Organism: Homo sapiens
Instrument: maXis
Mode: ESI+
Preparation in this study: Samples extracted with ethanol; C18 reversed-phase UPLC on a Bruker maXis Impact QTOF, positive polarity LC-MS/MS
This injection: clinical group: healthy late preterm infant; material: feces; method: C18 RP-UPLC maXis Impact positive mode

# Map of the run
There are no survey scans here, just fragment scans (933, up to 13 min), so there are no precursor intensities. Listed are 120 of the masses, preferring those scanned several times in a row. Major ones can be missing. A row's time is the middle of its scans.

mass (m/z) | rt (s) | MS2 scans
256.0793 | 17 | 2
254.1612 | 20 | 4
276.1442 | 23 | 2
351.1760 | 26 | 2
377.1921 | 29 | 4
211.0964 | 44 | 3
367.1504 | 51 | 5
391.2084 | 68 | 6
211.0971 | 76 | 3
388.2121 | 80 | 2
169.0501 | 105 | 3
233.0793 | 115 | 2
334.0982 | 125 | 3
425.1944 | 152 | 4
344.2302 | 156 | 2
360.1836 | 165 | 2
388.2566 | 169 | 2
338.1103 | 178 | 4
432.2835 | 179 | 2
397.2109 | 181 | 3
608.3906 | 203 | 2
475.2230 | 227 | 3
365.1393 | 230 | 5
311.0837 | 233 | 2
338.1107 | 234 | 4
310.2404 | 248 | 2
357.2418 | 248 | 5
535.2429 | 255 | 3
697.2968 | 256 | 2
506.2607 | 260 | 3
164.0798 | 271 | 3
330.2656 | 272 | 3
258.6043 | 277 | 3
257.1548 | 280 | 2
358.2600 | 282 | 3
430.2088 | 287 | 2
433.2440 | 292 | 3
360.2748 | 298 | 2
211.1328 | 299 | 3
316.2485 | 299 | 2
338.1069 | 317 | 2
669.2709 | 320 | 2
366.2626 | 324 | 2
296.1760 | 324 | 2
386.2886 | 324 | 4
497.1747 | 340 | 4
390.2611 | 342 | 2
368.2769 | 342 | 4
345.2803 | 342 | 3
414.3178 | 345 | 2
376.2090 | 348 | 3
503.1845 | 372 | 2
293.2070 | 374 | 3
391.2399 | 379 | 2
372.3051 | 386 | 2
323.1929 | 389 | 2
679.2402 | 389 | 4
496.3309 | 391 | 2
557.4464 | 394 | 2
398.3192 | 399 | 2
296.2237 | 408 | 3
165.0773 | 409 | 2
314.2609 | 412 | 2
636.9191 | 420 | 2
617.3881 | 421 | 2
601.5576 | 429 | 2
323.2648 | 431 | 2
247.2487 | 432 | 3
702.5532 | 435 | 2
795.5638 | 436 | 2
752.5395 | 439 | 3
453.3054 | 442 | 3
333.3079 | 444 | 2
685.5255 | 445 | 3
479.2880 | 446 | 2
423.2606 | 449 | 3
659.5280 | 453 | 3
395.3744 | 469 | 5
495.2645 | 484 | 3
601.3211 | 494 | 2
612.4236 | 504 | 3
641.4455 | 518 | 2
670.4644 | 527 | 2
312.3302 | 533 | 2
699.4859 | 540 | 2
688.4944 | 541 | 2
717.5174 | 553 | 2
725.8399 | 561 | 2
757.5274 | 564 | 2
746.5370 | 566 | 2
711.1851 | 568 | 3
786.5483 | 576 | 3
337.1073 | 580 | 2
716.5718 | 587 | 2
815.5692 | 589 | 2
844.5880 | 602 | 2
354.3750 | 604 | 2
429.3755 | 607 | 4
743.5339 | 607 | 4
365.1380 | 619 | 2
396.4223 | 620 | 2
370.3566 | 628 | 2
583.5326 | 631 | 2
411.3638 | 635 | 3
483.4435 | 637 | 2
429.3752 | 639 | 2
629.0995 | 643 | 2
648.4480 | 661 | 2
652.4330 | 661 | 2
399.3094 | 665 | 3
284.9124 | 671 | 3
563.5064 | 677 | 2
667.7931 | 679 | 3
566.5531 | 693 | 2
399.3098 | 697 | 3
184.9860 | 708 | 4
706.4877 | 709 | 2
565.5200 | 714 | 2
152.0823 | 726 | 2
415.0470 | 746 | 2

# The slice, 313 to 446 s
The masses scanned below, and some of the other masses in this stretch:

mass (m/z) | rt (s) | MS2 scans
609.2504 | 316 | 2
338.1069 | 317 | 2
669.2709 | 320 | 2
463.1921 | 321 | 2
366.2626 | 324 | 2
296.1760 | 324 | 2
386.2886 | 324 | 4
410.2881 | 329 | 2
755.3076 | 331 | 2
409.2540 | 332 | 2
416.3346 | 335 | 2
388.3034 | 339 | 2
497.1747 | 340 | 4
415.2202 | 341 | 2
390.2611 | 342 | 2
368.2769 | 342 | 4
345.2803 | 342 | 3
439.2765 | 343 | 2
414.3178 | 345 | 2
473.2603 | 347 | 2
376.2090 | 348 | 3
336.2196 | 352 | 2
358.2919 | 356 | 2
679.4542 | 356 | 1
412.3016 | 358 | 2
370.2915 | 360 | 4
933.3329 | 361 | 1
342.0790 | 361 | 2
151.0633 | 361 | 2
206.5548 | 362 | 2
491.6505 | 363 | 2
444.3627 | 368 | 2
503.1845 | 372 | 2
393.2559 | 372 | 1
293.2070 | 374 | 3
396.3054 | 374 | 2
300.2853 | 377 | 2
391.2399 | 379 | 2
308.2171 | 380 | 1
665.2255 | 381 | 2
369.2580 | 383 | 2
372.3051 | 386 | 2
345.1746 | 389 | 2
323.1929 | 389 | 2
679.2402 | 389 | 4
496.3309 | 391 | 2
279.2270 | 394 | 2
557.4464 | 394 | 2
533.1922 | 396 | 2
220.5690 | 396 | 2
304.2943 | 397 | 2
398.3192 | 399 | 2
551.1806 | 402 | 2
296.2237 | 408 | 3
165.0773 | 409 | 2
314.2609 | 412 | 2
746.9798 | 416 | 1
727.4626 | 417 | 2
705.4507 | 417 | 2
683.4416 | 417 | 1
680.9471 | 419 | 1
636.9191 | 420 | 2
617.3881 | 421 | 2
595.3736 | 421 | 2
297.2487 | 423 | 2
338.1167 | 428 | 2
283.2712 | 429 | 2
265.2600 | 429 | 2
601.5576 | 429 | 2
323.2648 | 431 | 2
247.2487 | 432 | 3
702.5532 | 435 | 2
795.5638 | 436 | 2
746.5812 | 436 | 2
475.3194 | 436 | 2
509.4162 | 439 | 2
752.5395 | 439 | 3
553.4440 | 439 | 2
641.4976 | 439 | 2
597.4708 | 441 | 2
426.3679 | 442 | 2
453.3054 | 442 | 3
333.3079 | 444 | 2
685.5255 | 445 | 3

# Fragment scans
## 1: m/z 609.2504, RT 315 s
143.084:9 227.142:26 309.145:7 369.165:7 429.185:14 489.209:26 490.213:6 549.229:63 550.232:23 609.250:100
Ion C28H42NaO13+, likely [M+Na]+ of C28H42O13; structure open. A better scan would help confirm this.
Peaks:
  m/z 309.145 C18H22NaO3+
  m/z 369.165 C20H26NaO5+
  m/z 549.229 C26H38NaO11+ (loss of C2H4O2)
  m/z 609.250 C28H42NaO13+ (precursor)

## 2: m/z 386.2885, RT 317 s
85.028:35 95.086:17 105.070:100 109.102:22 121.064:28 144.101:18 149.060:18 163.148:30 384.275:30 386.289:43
A weak lead: CAR 14:1;O, C21H39NO5, [M+H]+. A better scan would help confirm this.
Peaks:
  m/z 85.028 C4H5O2+
  m/z 95.086 C7H11+
  m/z 105.070 C8H9+
  m/z 109.102 C8H13+
  m/z 121.064 C8H9O+
  m/z 144.101 C7H14NO2+
  m/z 149.060 C9H9O2+
  m/z 163.148 C12H19+
  m/z 386.289 C21H40NO5+ (precursor)

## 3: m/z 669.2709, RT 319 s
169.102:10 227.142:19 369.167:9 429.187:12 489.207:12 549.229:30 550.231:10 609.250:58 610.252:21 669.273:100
Tentative composition C30H46NaO15+. A better scan would help confirm this.
Peaks:
  m/z 169.102 C13H13+
  m/z 369.167 C20H26NaO5+
  m/z 429.187 C22H30NaO7+
  m/z 489.207 C24H34NaO9+
  m/z 549.229 C26H38NaO11+
  m/z 609.250 C28H42NaO13+ (loss of C2H4O2)
  m/z 669.273 C30H46NaO15+ (precursor)

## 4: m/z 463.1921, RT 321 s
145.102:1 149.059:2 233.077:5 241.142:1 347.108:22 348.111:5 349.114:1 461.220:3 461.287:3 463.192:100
Ion C22H32NaO9+, likely [M+Na]+ of C22H32O9; structure open.

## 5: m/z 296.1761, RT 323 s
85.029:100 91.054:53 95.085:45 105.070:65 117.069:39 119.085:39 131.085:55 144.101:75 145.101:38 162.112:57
Not annotated.

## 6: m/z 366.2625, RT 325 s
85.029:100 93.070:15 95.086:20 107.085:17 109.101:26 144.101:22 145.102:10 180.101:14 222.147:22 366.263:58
Tentative composition C21H36NO4+.
Peaks:
  m/z 85.029 C4H5O2+
  m/z 93.070 C7H9+
  m/z 95.086 C7H11+
  m/z 107.085 C8H11+
  m/z 109.101 C8H13+
  m/z 144.101 C7H14NO2+
  m/z 180.101 C10H14NO2+
  m/z 366.263 C21H36NO4+ (precursor)

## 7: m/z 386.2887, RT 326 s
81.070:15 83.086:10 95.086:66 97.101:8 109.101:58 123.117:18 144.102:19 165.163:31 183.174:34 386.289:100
Ion C21H40NO5+, likely [M+H]+ of C21H39NO5; structure open.
Peaks:
  m/z 81.070 C6H9+
  m/z 83.086 C6H11+
  m/z 95.086 C7H11+
  m/z 97.101 C7H13+
  m/z 109.101 C8H13+
  m/z 123.117 C9H15+
  m/z 144.102 C7H14NO2+
  m/z 165.163 C12H21+
  m/z 183.174 C12H23O+
  m/z 386.289 C21H40NO5+ (precursor)

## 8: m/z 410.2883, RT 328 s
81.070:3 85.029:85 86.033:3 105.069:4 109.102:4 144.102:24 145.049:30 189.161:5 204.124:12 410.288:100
A weak lead: CAR 16:3;O, C23H39NO5, [M+H]+.
Peaks:
  m/z 85.029 C4H5O2+
  m/z 105.069 C8H9+
  m/z 109.102 C8H13+
  m/z 144.102 C7H14NO2+
  m/z 145.049 C6H9O4+
  m/z 204.124 C9H18NO4+
  m/z 410.288 C23H40NO5+ (precursor)

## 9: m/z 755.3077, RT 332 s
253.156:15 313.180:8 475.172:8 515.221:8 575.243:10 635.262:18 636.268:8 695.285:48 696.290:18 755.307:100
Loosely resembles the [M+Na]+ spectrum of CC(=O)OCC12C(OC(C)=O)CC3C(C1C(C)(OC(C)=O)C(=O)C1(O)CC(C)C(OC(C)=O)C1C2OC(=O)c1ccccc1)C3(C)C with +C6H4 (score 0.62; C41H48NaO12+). Neutral losses: C2H4O2 to 695.285, C6H12O6 to 575.243.

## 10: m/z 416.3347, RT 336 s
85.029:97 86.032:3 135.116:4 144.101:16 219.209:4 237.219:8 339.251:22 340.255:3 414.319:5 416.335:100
Likely the lipid CAR 16:0;O (C23H45NO5, [M+H]+). A better scan would help confirm this.
Peaks:
  m/z 85.029 C4H5O2+
  m/z 135.116 C10H15+
  m/z 144.101 C7H14NO2+
  m/z 339.251 C20H35O4+
  m/z 416.335 C23H46NO5+ (precursor)

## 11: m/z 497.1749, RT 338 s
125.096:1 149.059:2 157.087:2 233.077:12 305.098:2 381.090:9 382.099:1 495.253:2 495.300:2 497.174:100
Ion C25H30NaO9+, likely [M+Na]+ of C25H30O9; structure open. Likely class: Benzene and substituted derivatives.
Peaks:
  m/z 157.087 C8H13O3+
  m/z 233.077 C11H14NaO4+
  m/z 305.098 C14H18NaO6+

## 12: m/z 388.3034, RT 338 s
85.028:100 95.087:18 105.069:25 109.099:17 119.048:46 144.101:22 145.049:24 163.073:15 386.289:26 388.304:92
A weak lead: CAR 14:0;O, C21H41NO5, [M+H]+. A better scan would help confirm this.
Peaks:
  m/z 85.028 C4H5O2+
  m/z 95.087 C7H11+
  m/z 105.069 C8H9+
  m/z 144.101 C7H14NO2+
  m/z 145.049 C6H9O4+
  m/z 388.304 C21H42NO5+ (precursor)

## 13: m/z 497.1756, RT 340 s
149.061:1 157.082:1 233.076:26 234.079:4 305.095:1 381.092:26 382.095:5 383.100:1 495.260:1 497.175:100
Ion formula C25H30NaO9+; adduct and structure open. A better scan would help confirm this.

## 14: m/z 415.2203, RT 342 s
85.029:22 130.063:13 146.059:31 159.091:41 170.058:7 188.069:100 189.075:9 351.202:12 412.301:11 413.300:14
Ion C23H31N2O5+, likely [M+H]+ of C23H30N2O5; structure open. Likely class: Carboxylic acids and derivatives. A better scan would help confirm this.
Peaks:
  m/z 85.029 C4H5O2+
  m/z 146.059 C9H8NO+
  m/z 159.091 C10H11N2+

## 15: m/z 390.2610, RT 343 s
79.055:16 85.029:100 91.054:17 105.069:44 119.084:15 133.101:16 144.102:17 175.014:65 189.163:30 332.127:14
Ion C23H36NO4+, likely [M+H]+ of C23H35NO4; structure open. Likely class: Fatty Acyls.
Peaks:
  m/z 79.055 C6H7+
  m/z 85.029 C4H5O2+
  m/z 91.054 C7H7+
  m/z 105.069 C8H9+
  m/z 133.101 C10H13+
  m/z 144.102 C7H14NO2+
  m/z 189.163 C14H21+

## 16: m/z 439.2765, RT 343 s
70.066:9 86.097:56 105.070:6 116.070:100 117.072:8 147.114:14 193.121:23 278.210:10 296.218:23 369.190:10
Fragments with one fitting formula: 116.070 C5H10NO2+, 86.097 C5H12N+, 70.066 C4H8N+.

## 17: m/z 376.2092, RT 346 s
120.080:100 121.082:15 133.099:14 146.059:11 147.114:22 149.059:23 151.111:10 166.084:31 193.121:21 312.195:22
Ion C21H30NO5+, likely [M+H]+ of C21H29NO5; structure open. Likely class: Carboxylic acids and derivatives. A better scan would help confirm this.
Peaks:
  m/z 120.080 C8H10N+
  m/z 149.059 C9H9O2+
  m/z 151.111 C10H15O+
  m/z 193.121 C12H17O2+
  m/z 312.195 C20H26NO2+ (loss of CH2O2 + H2O)

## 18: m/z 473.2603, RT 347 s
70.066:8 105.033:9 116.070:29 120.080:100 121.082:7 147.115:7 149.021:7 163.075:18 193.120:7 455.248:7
Fragments with one fitting formula: 116.070 C5H10NO2+, 70.066 C4H8N+.

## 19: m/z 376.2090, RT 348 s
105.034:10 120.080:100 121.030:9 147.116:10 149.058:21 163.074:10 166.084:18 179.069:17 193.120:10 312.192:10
Formula candidates: C16H30N3O7+, score 0.09.

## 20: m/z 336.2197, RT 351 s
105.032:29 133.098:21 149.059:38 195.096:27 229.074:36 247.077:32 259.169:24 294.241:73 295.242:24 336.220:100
Tentative composition C19H30NO4+.

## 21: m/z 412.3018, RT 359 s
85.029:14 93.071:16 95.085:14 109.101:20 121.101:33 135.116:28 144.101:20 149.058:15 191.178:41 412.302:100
Formula candidates: C22H42N3O2S+, score 0.14.

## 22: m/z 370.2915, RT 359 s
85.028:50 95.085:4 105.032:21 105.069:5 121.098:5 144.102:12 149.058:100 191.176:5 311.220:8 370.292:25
Formula candidates: C20H40N3OS+, score 0.17.

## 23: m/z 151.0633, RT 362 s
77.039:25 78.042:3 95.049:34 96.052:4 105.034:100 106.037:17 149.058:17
Ion C6H7N4O+, likely [M+H]+ of C6H6N4O; structure open. A better scan would help confirm this.

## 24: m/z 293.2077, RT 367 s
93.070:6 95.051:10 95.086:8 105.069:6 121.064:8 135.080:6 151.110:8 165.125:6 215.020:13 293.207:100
Tentative composition C16H30NaO3+. A better scan would help confirm this.
Peaks:
  m/z 93.070 C7H9+
  m/z 95.051 C6H7O+
  m/z 95.086 C7H11+
  m/z 151.110 C8H16NaO+
  m/z 165.125 C9H18NaO+
  m/z 293.207 C16H30NaO3+ (precursor)

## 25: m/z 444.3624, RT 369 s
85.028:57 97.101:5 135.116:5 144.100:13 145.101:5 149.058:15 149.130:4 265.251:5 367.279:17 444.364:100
Formula candidates: C27H46N3O2+, score 0.13. Fragments with one fitting formula: 97.101 C7H13+.

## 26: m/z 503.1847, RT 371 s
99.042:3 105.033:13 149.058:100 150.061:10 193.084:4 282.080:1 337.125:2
Formula candidates: C24H33NaO8P+, score 0.09.

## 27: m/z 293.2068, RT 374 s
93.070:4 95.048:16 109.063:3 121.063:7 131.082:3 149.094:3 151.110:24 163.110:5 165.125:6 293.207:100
Tentative composition C16H30NaO3+. A better scan would help confirm this.
Peaks:
  m/z 109.063 C5H10NaO+
  m/z 121.063 C6H10NaO+
  m/z 149.094 C8H14NaO+
  m/z 151.110 C8H16NaO+
  m/z 163.110 C9H16NaO+
  m/z 165.125 C9H18NaO+
  m/z 293.207 C16H30NaO3+ (precursor)

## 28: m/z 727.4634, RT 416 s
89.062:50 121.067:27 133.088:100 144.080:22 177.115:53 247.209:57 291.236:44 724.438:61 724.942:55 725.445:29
Fragments with one fitting formula: 89.062 C4H9O2+.

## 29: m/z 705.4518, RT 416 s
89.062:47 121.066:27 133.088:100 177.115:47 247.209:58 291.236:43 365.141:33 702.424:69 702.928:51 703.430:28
Fragments with one fitting formula: 89.062 C4H9O2+.

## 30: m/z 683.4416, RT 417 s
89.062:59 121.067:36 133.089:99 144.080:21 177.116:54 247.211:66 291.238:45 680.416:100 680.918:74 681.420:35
Tentative composition C35H64NaO11+. A better scan would help confirm this.

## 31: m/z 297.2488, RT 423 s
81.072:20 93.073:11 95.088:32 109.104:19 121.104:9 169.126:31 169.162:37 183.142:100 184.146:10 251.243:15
Neutral losses: CH2O2 to 251.243. Fragments with one fitting formula: 95.088 C7H11+.

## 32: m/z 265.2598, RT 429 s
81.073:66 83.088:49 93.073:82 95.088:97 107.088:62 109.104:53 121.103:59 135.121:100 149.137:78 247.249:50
Neutral losses: H2O to 247.249.

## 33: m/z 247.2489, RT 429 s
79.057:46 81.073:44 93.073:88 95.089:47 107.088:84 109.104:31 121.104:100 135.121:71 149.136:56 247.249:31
No annotation.

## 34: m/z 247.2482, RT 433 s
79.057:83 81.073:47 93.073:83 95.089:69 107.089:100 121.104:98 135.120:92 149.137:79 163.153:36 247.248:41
No annotation.

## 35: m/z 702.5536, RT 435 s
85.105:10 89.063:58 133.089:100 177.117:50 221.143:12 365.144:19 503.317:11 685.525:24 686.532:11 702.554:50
Neutral losses: NH3 to 685.525.

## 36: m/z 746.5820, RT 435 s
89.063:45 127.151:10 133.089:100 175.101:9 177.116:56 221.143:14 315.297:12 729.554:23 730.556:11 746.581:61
Neutral losses: NH3 to 729.554.

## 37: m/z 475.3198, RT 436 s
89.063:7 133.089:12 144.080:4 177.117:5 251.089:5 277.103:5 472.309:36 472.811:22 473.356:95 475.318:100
Tentative composition C27H43N2O5+. The call may need more than this one scan. Much of the strong signal is not assigned to this ion.

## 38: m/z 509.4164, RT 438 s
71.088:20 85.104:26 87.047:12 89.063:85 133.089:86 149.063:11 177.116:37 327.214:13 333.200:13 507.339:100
No annotation.

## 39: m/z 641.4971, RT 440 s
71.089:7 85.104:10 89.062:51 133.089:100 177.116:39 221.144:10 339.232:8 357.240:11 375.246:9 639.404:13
Fragments with one fitting formula: 89.062 C4H9O2+.

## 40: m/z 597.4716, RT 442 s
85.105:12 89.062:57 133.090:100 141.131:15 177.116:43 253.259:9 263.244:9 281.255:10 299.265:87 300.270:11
No confident match or formula.

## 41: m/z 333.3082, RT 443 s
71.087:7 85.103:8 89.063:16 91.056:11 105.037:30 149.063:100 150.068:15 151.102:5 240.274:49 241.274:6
Fragments with one fitting formula: 85.103 C6H13+, 71.087 C5H11+.

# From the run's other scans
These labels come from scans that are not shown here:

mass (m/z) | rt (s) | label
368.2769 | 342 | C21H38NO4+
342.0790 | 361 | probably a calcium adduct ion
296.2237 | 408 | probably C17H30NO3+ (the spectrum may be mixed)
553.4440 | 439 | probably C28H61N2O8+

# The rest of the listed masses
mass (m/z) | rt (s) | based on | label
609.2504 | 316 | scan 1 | probably C28H42O13 [M+Na]+
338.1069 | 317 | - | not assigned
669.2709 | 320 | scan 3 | tentatively C30H46NaO15+
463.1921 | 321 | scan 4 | probably C22H32O9 [M+Na]+
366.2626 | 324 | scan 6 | tentatively C21H36NO4+
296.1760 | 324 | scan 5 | not assigned
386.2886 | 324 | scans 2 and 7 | tentatively CAR 14:1;O, C21H39NO5 [M+H]+
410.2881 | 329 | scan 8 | tentatively CAR 16:3;O, C23H39NO5 [M+H]+
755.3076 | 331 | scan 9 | not assigned
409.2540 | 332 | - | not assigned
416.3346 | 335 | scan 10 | likely CAR 16:0;O, C23H45NO5 [M+H]+
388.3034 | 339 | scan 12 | tentatively CAR 14:0;O, C21H41NO5 [M+H]+
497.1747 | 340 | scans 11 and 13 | probably C25H30O9 [M+Na]+
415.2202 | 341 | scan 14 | probably C23H30N2O5 [M+H]+
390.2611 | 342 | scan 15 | probably C23H35NO4 [M+H]+
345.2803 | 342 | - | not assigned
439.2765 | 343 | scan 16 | not assigned
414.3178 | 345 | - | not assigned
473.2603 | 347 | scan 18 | not assigned
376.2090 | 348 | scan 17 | probably C21H29NO5 [M+H]+
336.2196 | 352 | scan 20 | tentatively C19H30NO4+
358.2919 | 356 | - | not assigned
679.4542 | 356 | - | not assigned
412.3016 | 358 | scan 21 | not assigned
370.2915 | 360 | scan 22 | not assigned
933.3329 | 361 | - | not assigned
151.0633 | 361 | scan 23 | probably C6H6N4O [M+H]+
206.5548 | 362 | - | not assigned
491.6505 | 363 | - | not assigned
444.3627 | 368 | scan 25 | not assigned
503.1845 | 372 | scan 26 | not assigned
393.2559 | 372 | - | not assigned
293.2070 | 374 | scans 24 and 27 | tentatively C16H30NaO3+
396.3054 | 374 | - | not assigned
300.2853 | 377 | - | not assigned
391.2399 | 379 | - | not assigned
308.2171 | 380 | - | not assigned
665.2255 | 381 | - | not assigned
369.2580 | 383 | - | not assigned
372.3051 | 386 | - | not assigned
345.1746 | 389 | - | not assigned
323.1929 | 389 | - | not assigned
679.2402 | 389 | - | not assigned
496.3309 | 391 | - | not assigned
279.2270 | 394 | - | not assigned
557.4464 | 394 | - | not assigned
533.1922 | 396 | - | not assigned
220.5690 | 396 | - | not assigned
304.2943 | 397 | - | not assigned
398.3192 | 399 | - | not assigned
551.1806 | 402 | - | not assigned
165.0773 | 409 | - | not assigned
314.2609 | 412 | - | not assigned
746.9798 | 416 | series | probably a PEG-type polymer or detergent, in a series with steps of C2H4O
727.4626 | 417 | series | probably a PEG-type polymer or detergent, in a series with steps of C2H4O
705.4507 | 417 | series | probably a PEG-type polymer or detergent, in a series with steps of C2H4O
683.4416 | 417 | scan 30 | tentatively C35H64NaO11+, in a PEG-type series, so probably a contaminant
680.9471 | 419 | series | probably a PEG-type polymer or detergent, in a series with steps of C2H4O
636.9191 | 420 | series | probably a PEG-type polymer or detergent, in a series with steps of C2H4O
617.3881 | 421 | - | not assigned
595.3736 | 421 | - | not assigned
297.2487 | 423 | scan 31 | not assigned
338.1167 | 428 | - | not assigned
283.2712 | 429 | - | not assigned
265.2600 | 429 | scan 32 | not assigned
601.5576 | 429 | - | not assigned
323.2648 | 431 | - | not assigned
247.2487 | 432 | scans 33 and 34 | not assigned
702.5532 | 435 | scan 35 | not assigned
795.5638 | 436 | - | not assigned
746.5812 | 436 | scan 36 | not assigned
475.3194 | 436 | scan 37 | tentatively C27H43N2O5+ (the spectrum may be mixed)
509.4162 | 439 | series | probably a PEG-type polymer or detergent, in a series with steps of C2H4O
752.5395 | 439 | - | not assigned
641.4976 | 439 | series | probably a PEG-type polymer or detergent, in a series with steps of C2H4O
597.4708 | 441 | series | probably a PEG-type polymer or detergent, in a series with steps of C2H4O
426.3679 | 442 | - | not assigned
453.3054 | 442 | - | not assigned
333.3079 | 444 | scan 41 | not assigned
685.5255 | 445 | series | probably a PEG-type polymer or detergent, in a series with steps of C2H4O